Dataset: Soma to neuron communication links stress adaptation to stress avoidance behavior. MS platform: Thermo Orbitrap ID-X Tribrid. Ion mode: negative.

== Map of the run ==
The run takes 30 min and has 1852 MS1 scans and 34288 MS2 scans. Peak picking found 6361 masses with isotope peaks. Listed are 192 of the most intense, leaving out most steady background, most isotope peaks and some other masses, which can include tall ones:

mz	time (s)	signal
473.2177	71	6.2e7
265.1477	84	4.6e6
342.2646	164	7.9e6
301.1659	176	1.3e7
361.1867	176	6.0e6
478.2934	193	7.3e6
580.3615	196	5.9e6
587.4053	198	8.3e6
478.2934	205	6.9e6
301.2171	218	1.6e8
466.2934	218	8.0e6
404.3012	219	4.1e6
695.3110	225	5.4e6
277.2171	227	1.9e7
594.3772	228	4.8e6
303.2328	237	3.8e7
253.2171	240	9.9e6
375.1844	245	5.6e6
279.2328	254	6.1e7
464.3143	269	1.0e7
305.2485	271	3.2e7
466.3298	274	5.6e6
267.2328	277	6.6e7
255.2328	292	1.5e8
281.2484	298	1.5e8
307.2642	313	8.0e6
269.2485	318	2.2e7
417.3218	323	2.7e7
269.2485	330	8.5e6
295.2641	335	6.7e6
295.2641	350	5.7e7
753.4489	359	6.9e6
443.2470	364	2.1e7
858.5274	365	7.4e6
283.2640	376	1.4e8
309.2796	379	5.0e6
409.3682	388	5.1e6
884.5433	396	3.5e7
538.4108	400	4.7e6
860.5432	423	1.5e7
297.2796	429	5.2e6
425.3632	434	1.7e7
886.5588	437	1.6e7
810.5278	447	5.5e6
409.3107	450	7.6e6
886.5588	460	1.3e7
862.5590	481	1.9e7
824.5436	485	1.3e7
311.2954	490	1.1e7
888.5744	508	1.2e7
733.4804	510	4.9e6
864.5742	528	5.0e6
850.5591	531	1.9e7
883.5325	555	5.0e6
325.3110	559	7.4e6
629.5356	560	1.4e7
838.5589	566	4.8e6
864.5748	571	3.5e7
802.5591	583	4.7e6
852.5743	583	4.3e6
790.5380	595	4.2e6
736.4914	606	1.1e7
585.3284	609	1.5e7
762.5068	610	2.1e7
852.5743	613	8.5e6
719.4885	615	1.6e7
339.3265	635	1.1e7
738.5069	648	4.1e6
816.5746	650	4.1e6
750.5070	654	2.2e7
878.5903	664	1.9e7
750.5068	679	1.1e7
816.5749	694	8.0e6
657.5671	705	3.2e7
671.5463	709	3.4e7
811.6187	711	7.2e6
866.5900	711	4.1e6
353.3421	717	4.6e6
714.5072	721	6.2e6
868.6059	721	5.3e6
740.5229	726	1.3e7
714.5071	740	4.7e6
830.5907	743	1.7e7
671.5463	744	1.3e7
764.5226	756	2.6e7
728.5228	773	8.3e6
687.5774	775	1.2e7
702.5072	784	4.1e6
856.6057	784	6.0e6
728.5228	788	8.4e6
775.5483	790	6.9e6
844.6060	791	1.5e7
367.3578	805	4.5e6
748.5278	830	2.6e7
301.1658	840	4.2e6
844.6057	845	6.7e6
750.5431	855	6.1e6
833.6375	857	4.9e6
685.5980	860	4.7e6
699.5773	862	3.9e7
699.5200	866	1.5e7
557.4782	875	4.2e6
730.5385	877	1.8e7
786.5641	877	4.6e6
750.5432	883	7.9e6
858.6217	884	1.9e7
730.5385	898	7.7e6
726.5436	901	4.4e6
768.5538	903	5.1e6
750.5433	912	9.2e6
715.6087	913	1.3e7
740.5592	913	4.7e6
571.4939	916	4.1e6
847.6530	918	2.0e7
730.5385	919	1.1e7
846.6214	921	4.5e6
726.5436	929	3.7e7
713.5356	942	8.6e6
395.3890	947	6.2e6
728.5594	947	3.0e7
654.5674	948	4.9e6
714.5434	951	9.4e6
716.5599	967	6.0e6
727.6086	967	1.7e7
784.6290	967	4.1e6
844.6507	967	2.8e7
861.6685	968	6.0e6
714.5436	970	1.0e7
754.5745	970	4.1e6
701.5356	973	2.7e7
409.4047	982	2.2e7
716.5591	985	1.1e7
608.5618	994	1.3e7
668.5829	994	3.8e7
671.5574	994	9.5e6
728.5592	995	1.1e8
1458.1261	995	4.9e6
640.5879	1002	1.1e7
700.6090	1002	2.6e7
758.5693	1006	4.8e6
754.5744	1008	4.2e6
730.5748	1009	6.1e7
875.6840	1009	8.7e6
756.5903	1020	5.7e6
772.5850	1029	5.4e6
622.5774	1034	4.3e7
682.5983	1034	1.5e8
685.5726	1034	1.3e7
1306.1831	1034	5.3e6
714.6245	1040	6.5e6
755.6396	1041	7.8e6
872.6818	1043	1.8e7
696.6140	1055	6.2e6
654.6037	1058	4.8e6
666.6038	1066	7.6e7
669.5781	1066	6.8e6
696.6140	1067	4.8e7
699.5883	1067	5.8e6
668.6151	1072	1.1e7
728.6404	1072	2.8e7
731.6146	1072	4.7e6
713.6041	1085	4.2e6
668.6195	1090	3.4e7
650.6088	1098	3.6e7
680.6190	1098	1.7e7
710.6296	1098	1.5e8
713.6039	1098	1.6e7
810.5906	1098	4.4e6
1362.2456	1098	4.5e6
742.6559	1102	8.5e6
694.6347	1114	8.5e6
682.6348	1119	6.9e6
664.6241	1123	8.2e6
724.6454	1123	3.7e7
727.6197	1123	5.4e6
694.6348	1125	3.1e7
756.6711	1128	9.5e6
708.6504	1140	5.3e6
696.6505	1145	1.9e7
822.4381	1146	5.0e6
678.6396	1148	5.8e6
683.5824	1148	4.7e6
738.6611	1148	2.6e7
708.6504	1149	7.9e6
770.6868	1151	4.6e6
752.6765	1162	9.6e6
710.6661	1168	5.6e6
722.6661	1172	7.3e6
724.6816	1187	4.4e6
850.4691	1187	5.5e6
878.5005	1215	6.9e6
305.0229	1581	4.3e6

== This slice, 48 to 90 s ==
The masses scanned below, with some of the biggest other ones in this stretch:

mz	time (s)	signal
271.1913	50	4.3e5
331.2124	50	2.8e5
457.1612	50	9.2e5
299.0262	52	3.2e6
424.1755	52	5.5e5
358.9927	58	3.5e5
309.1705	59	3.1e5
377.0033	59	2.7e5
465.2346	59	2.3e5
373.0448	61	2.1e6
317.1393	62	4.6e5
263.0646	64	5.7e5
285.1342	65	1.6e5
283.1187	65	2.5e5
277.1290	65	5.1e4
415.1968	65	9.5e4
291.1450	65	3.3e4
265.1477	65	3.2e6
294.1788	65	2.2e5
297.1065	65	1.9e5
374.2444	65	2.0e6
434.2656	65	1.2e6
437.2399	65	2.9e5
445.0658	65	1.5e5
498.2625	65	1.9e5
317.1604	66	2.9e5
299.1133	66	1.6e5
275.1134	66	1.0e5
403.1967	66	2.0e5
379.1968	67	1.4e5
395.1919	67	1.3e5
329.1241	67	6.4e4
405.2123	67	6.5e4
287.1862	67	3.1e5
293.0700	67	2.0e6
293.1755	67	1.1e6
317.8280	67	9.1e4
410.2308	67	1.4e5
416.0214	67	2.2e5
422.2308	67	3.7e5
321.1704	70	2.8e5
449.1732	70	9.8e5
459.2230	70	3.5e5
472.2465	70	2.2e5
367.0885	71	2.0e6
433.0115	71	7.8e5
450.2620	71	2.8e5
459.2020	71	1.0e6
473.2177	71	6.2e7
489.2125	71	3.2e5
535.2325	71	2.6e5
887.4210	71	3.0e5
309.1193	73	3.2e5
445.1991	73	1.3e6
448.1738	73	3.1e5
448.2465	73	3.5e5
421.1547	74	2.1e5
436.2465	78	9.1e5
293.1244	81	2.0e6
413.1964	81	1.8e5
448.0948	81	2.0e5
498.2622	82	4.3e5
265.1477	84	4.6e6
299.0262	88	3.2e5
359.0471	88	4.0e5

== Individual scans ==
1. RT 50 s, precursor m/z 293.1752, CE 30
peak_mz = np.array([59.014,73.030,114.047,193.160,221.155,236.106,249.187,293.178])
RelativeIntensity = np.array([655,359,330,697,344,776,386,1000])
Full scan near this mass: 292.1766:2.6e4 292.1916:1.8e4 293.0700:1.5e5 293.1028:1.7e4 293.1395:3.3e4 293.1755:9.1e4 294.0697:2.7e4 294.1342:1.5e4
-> The ion is C17H25O4-. (p = 0.99).
Assigned peaks:
- 59.014 = C2H3O2-
- 73.030 = C3H5O2-
- 114.047 = C9H6-•
- 193.160 = C13H21O-
- 221.155 = C14H21O2- loss of C3H4O2
- 236.106 = C13H16O4-•
- 293.178 = C17H25O4- (precursor)

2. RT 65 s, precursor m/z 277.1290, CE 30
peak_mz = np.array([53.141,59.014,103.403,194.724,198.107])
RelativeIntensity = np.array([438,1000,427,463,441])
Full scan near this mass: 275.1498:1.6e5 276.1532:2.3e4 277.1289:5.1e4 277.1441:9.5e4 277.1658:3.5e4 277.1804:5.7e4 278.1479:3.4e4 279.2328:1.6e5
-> The ion is C12H21O7-. A better scan would help confirm this. Much of the strong signal is not assigned to this ion. The spectrum may be mixed.

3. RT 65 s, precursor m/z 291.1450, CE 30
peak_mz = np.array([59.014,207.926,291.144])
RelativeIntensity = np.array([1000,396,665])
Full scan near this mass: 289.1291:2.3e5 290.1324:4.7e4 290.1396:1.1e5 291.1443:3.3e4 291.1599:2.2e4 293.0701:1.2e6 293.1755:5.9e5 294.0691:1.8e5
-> Ion formula probably C13H23O7-. A better scan would help confirm this. (p = 0.70).
Assigned peaks:
- 59.014 = C2H3O2-
- 291.144 = C13H23O7- (precursor)

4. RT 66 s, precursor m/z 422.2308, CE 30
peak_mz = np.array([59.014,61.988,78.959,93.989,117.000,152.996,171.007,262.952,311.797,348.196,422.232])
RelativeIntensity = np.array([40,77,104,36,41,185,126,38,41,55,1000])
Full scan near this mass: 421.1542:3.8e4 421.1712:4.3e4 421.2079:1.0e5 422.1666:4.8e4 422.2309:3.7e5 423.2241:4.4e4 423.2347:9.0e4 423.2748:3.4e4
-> Ion formula probably C19H37NO7P-. (p = 0.62).
Assigned peaks:
- 59.014 = C2H3O2-
- 78.959 = O3P-
- 152.996 = C3H6O5P-
- 171.007 = C3H8O6P-
- 422.232 = C19H37NO7P- (precursor)

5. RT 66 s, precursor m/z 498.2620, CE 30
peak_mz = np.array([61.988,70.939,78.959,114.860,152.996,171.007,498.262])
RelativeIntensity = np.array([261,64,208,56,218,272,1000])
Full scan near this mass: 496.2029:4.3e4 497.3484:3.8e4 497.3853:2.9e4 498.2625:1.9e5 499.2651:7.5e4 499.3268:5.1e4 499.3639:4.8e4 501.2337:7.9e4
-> Ion formula probably C25H41NO7P-. (p = 0.89).
Assigned peaks:
- 78.959 = O3P-
- 152.996 = C3H6O5P-
- 171.007 = C3H8O6P-
- 498.262 = C25H41NO7P- (precursor)

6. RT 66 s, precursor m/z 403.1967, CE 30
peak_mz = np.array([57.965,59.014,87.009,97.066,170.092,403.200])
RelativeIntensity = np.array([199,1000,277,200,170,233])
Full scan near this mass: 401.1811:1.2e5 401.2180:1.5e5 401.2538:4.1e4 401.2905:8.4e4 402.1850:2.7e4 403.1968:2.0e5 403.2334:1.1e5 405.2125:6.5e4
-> Ion formula probably C19H31O9-. (p = 0.72).
Assigned peaks:
- 59.014 = C2H3O2-
- 87.009 = C3H3O3-
- 97.066 = C6H9O-
- 403.200 = C19H31O9- (precursor)

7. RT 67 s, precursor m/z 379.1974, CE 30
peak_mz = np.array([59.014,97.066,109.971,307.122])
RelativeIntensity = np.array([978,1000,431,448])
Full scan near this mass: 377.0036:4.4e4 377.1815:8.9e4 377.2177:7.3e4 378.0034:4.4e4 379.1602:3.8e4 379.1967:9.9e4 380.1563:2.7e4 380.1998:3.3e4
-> Ion formula probably C17H31O9-. This ion alone may not settle the call. (p = 0.73).
Assigned peaks:
- 59.014 = C2H3O2-
- 97.066 = C6H9O-

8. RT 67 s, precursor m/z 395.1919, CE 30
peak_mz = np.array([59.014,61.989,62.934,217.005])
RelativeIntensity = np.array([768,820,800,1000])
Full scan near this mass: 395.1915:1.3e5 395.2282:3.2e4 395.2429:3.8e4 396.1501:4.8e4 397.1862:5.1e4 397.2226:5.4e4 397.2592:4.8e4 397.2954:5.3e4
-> Ion formula probably C17H31O10-. This ion alone may not settle the call. Much of the strong signal is not assigned to this ion.

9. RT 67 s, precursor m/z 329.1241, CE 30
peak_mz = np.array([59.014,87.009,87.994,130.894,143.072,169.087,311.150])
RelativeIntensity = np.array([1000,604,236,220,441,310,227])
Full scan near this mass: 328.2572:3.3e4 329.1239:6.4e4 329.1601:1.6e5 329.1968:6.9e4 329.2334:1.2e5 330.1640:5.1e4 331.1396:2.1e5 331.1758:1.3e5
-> Ion formula probably C15H21O8-. A better scan would help confirm this. (p = 0.72) The spectrum may be mixed.
Assigned peaks:
- 59.014 = C2H3O2-
- 87.009 = C3H3O3-
- 143.072 = C7H11O3-
- 169.087 = C9H13O3-

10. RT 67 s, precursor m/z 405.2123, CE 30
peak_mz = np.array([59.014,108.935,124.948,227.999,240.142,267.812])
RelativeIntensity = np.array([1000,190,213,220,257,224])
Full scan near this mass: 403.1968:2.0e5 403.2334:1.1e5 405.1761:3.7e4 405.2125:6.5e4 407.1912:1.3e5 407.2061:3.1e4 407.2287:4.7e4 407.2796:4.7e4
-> The ion is C19H33O9-. A better scan would help confirm this.

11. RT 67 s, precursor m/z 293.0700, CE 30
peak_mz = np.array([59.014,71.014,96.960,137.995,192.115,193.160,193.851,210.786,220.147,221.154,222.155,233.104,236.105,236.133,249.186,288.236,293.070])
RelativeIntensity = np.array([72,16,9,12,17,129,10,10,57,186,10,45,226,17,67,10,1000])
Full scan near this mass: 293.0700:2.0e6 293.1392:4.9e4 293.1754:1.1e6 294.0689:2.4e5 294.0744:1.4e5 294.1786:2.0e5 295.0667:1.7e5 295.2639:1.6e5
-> Formula: undetermined. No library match.

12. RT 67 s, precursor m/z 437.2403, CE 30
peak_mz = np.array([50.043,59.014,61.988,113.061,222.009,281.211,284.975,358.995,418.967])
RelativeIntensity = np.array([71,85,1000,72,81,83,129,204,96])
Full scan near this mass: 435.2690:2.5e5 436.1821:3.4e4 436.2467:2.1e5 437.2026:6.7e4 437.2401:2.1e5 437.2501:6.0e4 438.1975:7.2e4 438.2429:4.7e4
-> Formula: undetermined. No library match.

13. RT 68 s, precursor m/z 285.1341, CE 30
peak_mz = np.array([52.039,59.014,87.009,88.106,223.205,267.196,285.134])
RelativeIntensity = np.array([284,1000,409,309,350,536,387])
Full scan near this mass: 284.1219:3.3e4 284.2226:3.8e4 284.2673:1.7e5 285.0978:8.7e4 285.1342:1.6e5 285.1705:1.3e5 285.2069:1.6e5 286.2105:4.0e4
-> The ion is C14H21O6-. A better scan would help confirm this. The spectrum may be mixed.

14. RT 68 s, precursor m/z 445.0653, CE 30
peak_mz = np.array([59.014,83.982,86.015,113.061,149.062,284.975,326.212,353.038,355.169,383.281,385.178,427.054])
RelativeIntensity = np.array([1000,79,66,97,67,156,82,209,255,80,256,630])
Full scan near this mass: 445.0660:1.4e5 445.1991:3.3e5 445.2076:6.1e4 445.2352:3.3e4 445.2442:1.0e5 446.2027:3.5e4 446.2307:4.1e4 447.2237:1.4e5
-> Formula: undetermined. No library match. The spectrum may be mixed.

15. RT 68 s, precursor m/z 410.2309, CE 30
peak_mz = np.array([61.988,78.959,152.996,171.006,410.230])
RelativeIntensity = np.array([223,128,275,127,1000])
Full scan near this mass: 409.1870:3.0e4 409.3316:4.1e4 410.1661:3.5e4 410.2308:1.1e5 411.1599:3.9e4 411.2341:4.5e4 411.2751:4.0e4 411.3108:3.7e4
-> Ion formula probably C18H37NO7P-. (p = 0.74). Likely class: Glycerophospholipids.
Assigned peaks:
- 78.959 = O3P-
- 152.996 = C3H6O5P-
- 171.006 = C3H8O6P-
- 410.230 = C18H37NO7P- (precursor)

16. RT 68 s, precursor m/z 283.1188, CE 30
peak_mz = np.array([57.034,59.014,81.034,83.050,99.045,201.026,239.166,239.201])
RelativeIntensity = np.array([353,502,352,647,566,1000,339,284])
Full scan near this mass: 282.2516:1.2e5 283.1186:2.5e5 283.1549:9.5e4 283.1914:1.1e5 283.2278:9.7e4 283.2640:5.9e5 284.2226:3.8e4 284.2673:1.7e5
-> Ion formula probably C14H19O6-. (p = 0.55) The spectrum may be mixed.
Assigned peaks:
- 57.034 = C3H5O-
- 59.014 = C2H3O2-
- 81.034 = C5H5O-
- 83.050 = C5H7O-
- 99.045 = C5H7O2-

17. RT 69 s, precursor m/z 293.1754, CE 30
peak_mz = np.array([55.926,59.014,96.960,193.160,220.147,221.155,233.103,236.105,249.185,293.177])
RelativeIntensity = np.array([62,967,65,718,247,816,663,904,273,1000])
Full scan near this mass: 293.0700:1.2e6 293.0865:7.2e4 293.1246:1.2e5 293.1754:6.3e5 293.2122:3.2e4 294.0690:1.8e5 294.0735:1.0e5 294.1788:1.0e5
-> Likely formula C17H26O4 ([M-H]-, ion C17H25O4-). (p = 0.91).
Assigned peaks:
- 59.014 = C2H3O2-
- 193.160 = C13H21O-
- 220.147 = C14H20O2-•
- 221.155 = C14H21O2- loss of C3H4O2
- 236.105 = C13H16O4-•
- 293.177 = C17H25O4- (precursor)

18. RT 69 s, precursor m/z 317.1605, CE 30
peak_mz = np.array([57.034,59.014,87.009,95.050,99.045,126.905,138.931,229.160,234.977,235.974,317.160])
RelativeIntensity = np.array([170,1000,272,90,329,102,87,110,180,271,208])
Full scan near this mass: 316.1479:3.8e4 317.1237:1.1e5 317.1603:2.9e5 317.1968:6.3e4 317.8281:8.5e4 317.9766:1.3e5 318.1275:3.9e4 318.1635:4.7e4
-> Ion formula probably C15H25O7-. (p = 0.84) The spectrum may be mixed.
Assigned peaks:
- 57.034 = C3H5O-
- 59.014 = C2H3O2-
- 87.009 = C3H3O3-
- 95.050 = C6H7O-
- 99.045 = C5H7O2-
- 317.160 = C15H25O7- (precursor)

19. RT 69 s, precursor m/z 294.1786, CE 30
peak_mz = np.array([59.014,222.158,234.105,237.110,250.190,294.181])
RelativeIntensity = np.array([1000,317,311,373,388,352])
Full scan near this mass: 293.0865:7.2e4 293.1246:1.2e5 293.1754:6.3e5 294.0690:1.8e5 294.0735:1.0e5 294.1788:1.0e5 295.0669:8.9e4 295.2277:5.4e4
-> The ion is C17H25O4-. What was isolated is the M+1 isotope of that ion. The spectrum may be mixed.

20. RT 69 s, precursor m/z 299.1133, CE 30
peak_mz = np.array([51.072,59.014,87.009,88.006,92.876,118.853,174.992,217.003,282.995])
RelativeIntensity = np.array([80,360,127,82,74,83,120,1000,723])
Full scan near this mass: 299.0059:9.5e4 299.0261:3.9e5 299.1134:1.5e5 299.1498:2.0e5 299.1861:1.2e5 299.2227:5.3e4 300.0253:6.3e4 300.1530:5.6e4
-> Formula: undetermined. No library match. The spectrum may be mixed.

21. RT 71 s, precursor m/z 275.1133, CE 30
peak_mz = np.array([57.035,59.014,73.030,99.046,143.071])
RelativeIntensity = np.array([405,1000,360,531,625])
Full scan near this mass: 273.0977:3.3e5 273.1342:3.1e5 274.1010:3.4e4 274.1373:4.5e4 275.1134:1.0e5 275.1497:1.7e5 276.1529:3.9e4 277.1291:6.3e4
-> The ion is C12H19O7-. (p = 0.98).
Assigned peaks:
- 57.035 = C3H5O-
- 59.014 = C2H3O2-
- 73.030 = C3H5O2-
- 99.046 = C5H7O2-
- 143.071 = C7H11O3-

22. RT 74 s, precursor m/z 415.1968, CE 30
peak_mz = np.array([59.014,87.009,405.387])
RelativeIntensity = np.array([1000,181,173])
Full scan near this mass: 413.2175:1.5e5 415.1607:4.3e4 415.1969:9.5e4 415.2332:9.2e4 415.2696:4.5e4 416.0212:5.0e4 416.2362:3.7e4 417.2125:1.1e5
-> The ion is C20H31O9-. (p = 0.91).
Assigned peaks:
- 59.014 = C2H3O2-
- 87.009 = C3H3O3-

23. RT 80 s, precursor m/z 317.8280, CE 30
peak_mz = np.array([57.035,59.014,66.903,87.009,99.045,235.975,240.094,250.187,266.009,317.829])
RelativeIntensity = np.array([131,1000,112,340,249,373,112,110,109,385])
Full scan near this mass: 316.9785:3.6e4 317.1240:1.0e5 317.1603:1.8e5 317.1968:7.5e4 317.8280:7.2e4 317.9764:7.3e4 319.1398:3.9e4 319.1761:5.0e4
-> Formula: undetermined. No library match. The spectrum may be mixed.

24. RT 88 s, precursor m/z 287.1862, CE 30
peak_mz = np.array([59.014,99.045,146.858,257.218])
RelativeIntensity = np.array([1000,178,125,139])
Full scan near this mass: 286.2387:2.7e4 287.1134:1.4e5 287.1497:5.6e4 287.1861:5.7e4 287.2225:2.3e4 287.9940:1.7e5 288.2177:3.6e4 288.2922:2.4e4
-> The ion is C15H27O5-. (p = 0.93).
Assigned peaks:
- 59.014 = C2H3O2-
- 99.045 = C5H7O2-

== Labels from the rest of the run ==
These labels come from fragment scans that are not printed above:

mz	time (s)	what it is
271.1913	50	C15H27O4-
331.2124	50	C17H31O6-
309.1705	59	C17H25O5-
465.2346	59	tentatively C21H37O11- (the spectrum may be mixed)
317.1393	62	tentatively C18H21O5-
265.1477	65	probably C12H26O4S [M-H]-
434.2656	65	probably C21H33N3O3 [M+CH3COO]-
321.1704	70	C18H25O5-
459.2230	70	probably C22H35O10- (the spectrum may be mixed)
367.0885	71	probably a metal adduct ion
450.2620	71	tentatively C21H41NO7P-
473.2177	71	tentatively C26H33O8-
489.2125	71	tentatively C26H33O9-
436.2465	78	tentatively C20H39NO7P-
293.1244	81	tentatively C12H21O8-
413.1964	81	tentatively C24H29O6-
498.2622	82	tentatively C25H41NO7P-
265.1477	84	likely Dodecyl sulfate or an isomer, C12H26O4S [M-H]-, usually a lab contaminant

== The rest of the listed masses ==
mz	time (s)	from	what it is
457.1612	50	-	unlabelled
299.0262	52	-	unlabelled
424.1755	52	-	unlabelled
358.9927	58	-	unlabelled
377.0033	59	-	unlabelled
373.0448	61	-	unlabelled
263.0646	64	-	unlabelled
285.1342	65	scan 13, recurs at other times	probably C14H21O6- (the spectrum may be mixed) (perhaps background, or a peak's tail)
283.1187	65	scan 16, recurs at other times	tentatively C14H19O6- (the spectrum may be mixed) (perhaps background, or a peak's tail)
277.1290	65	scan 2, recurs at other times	probably C12H21O7- (the spectrum may be mixed) (perhaps background, or a peak's tail)
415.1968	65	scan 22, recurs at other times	C20H31O9- (perhaps background, or a peak's tail)
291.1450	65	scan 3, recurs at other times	tentatively C13H23O7- (perhaps background, or a peak's tail)
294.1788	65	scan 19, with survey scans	probably an isotope peak of 293.1755
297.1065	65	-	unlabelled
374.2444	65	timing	probably [M-H]- of the molecule that gives 434.2656 (C21H33N3O3)
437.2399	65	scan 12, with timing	probably [M+NO3]- of the molecule that gives 434.2656 (C21H33N3O3)
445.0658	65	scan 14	unlabelled
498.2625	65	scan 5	tentatively C25H41NO7P-
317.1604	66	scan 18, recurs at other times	tentatively C15H25O7- (the spectrum may be mixed) (perhaps background, or a peak's tail)
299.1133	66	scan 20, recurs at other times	unlabelled (perhaps background, or a peak's tail)
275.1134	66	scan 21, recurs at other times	C12H19O7- (perhaps background, or a peak's tail)
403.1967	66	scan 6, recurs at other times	tentatively C19H31O9- (perhaps background, or a peak's tail)
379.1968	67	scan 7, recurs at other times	tentatively C17H31O9- (perhaps background, or a peak's tail)
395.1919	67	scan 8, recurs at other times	tentatively C17H31O10- (the spectrum may be mixed) (perhaps background, or a peak's tail)
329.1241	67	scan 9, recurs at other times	tentatively C15H21O8- (the spectrum may be mixed) (perhaps background, or a peak's tail)
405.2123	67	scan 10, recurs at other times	probably C19H33O9- (perhaps background, or a peak's tail)
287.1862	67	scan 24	C15H27O5-
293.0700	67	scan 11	unlabelled
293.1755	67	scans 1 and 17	probably C17H26O4 [M-H]-
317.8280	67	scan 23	unlabelled
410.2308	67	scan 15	tentatively C18H37NO7P-
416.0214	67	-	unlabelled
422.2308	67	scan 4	tentatively C19H37NO7P-
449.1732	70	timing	probably [M+Cl]- of the molecule that gives 473.2177 (tentatively C24H30O6)
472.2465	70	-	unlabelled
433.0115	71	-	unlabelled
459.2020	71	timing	probably [M+HCOO]- of the molecule that gives 473.2177 (tentatively C24H30O6)
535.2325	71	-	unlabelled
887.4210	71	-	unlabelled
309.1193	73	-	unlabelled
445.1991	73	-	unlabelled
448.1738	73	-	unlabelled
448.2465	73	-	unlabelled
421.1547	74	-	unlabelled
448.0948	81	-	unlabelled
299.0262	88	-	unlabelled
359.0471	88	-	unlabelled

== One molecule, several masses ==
- At 65 s, 3 masses probably come from one molecule, C21H33N3O3: 434.2656 [M+CH3COO]-, 374.2444 [M-H]- and 437.2399 [M+NO3]-.
- At 71 s, 3 masses probably come from one molecule, C24H30O6: 473.2177 [M+CH3COO]-, 459.2020 [M+HCOO]- and 449.1732 [M+Cl]-.